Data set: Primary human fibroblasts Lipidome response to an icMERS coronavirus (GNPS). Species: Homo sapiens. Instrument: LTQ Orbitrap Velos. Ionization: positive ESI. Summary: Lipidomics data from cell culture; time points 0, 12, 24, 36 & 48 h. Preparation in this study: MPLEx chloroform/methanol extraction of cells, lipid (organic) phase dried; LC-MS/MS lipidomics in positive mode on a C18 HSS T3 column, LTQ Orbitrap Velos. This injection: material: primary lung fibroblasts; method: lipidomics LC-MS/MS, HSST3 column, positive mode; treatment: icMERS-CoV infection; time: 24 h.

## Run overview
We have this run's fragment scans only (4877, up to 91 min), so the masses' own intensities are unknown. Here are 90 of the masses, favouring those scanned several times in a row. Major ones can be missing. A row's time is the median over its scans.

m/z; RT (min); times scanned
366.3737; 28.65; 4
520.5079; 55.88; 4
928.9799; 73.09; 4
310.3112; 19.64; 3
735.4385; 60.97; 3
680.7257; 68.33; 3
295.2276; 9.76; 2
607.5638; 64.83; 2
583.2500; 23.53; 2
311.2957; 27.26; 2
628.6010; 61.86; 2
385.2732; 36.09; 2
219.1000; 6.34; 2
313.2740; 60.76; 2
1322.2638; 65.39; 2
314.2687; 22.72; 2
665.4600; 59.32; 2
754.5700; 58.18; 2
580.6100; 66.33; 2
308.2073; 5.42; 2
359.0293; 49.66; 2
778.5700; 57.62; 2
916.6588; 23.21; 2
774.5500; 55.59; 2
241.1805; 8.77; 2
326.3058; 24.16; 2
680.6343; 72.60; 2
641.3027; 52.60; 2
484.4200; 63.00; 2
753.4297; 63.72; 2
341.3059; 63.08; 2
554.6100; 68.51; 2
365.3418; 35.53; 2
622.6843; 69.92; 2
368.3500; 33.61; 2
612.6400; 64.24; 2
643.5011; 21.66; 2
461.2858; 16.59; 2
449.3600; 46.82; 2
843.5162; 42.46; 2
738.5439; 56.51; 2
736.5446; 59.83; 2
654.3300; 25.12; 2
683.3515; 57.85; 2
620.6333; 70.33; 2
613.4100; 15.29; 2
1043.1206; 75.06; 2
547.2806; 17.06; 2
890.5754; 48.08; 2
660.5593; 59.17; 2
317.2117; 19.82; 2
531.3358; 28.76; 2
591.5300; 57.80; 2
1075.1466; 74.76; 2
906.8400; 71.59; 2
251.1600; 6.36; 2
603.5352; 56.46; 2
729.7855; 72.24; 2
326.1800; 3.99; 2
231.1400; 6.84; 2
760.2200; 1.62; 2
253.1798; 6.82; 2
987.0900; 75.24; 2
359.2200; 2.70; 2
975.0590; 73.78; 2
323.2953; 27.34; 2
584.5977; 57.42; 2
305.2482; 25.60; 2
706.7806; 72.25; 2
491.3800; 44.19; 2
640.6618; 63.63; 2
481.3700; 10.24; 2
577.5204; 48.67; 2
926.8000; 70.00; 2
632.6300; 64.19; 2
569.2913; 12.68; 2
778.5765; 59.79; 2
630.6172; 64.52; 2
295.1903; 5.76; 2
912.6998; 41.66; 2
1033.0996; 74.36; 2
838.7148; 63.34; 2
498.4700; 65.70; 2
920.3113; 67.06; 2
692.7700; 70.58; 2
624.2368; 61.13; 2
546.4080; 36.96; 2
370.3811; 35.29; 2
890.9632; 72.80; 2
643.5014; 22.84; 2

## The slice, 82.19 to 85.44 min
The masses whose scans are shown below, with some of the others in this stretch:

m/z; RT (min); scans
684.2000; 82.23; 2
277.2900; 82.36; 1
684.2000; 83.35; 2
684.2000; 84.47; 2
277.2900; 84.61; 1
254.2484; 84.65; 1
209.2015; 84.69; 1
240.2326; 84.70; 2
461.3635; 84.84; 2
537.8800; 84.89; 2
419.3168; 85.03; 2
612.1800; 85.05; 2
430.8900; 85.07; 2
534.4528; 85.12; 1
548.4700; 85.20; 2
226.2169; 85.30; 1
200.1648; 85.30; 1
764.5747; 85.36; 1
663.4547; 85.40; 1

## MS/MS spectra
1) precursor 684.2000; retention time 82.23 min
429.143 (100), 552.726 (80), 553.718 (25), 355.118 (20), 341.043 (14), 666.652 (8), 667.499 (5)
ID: Likely siloxane background ion. This scan alone may not settle the call.

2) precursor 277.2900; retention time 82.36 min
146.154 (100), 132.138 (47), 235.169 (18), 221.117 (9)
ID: No confident match or formula.

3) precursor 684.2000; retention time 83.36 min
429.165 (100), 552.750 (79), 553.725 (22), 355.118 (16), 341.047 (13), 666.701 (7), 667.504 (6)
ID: Likely siloxane background ion. This scan alone may not settle the call.

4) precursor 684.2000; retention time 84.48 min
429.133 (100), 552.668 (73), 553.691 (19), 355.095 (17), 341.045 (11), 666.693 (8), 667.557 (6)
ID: Likely siloxane background ion. This scan alone may not settle the call.

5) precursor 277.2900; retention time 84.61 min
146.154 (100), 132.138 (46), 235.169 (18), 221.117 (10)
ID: No annotation.

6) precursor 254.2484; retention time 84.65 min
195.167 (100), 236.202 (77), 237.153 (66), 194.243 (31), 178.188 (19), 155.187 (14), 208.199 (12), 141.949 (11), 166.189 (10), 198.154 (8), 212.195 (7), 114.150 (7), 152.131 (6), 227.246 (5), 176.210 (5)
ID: Tentative composition C16H32NO+. This scan alone may not settle the call. Some main peaks are unassigned, so the spectrum may be mixed.

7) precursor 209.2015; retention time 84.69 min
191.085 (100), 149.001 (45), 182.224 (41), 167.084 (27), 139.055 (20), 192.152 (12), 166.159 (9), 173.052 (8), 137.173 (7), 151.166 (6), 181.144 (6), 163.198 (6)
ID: Composition C13H25N2+; not identified further. This scan alone may not settle the call. Some main peaks are unassigned, so the spectrum may be mixed.

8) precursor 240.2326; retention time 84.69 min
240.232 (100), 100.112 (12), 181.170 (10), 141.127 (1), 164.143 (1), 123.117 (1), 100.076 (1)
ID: Tentative composition C15H30NO+.
Annotated peaks:
  100.076 C5H10NO+
  100.112 C6H14N+
  123.117 C9H15+
  141.127 C9H17O+ (loss of C6H13N)
  240.232 C15H30NO+ precursor

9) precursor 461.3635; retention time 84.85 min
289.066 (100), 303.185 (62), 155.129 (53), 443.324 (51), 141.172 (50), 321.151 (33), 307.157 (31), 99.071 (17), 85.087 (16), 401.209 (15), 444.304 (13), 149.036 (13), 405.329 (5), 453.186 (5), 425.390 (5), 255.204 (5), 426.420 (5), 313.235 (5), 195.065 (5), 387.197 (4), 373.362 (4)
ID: Composition C29H49O4+; not identified further. This scan alone may not settle the call. Some main peaks are unassigned, so the spectrum may be mixed.

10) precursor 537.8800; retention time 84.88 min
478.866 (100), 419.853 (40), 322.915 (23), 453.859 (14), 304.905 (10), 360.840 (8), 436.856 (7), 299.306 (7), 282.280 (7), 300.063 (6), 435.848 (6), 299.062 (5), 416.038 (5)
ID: Likely inorganic or metal-containing ion.

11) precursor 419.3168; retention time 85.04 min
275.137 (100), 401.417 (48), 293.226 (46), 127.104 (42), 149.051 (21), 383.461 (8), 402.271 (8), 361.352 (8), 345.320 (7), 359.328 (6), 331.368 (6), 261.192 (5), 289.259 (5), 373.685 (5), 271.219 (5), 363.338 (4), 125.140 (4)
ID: Tentative composition C26H43O4+. This scan alone may not settle the call. Some main peaks are unassigned, so the spectrum may be mixed.

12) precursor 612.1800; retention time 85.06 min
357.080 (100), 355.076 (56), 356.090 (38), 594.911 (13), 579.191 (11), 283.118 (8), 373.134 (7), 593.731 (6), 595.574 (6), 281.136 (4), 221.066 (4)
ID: Likely siloxane background ion. This scan alone may not settle the call.

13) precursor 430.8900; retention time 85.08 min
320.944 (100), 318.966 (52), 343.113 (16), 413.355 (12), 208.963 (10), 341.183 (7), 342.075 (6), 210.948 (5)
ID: Likely inorganic or metal-containing ion. This scan alone may not settle the call.

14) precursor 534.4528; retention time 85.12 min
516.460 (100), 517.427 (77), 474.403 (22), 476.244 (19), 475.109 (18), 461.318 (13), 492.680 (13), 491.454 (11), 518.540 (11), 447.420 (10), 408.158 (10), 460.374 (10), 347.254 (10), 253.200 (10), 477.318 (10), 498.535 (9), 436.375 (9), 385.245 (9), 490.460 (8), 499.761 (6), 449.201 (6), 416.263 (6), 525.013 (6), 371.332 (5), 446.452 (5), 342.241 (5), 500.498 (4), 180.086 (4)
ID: Tentative composition C33H60NO4+.

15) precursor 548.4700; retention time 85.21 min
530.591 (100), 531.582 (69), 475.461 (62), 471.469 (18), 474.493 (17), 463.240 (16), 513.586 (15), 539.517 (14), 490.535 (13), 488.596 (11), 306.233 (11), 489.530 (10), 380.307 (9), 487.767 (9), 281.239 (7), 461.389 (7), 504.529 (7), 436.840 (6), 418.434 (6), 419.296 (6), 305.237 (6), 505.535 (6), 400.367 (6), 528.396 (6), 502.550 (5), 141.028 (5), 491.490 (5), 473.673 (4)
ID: Tentative composition C34H62NO4+. This scan alone may not settle the call.

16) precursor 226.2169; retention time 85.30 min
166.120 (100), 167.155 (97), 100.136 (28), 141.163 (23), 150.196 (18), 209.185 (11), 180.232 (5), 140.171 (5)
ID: Tentative composition C14H28NO+. Another ion of the same compound would help confirm this. Some main peaks are unassigned, so the spectrum may be mixed.

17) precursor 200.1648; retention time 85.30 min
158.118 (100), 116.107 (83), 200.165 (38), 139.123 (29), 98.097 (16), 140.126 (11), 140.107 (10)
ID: Ion C11H22NO2+, likely [M+H]+ of C11H21NO2; structure open.
Annotated peaks:
  98.097 C6H12N+
  116.107 C6H14NO+ (loss of C5H8O)
  140.107 C8H14NO+ (loss of C3H8O)
  158.118 C8H16NO2+ (loss of C3H6)
  200.165 C11H22NO2+ precursor

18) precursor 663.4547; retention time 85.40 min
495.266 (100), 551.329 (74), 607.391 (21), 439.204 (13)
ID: Likely Tris(2,4-di-tert-butylphenyl)phosphate, CC(C)(C)c1ccc(OP(=O)(Oc2ccc(C(C)(C)C)cc2C(C)(C)C)Oc2ccc(C(C)(C)C)cc2C(C)(C)C)c(C(C)(C)C)c1 or a close isomer (C42H63O4P, [M+H]+). Likely class: Organic phosphoric acids and derivatives.
Annotated peaks:
  439.204 C26H32O4P+
  495.266 C30H40O4P+
  551.329 C34H48O4P+
  607.391 C38H56O4P+ (loss of C4H8)
Structure candidates for C42H63O4P [M+H]+, most likely first:
  49% Tris(2,4-di-tert-butylphenyl)phosphate, CC(C)(C)c1ccc(OP(=O)(Oc2ccc(C(C)(C)C)cc2C(C)(C)C)Oc2ccc(C(C)(C)C)cc2C(C)(C)C)c(C(C)(C)C)c1
  4% tris(3,5-ditert-butylphenyl) phosphate, CC(C)(C)c1cc(OP(=O)(Oc2cc(C(C)(C)C)cc(C(C)(C)C)c2)Oc2cc(C(C)(C)C)cc(C(C)(C)C)c2)cc(C(C)(C)C)c1
  47% something else

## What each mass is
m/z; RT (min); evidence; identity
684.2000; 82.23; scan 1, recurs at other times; probably a siloxane background ion (perhaps background, or a peak's tail)
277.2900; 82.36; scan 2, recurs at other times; unknown (perhaps background, or a peak's tail)
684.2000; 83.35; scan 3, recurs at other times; probably a siloxane background ion (perhaps background, or a peak's tail)
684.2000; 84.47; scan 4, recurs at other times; probably a siloxane background ion (perhaps background, or a peak's tail)
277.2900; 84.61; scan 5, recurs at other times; unknown (perhaps background, or a peak's tail)
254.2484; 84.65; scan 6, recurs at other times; tentatively C16H32NO+ (the spectrum may be mixed) (perhaps background, or a peak's tail)
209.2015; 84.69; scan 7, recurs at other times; probably C13H25N2+ (the spectrum may be mixed) (perhaps background, or a peak's tail)
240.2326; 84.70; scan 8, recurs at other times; tentatively C15H30NO+ (perhaps background, or a peak's tail)
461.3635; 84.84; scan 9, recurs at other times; probably C29H49O4+ (the spectrum may be mixed) (perhaps background, or a peak's tail)
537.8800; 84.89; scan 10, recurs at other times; probably an inorganic or metal-containing ion (perhaps background, or a peak's tail)
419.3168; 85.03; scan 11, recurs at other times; tentatively C26H43O4+ (the spectrum may be mixed) (perhaps background, or a peak's tail)
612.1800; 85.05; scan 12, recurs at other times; probably a siloxane background ion (perhaps background, or a peak's tail)
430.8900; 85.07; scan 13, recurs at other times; probably an inorganic or metal-containing ion (perhaps background, or a peak's tail)
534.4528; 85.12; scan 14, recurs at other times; tentatively C33H60NO4+ (perhaps background, or a peak's tail)
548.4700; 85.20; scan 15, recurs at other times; tentatively C34H62NO4+ (perhaps background, or a peak's tail)
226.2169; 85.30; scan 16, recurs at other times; tentatively C14H28NO+ (the spectrum may be mixed) (perhaps background, or a peak's tail)
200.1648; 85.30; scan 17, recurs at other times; probably C11H21NO2 [M+H]+ (perhaps background, or a peak's tail)
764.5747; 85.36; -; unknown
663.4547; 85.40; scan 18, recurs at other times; likely Tris(2,4-di-tert-butylphenyl)phosphate or an isomer, C42H63O4P [M+H]+, usually a lab contaminant (perhaps background, or a peak's tail)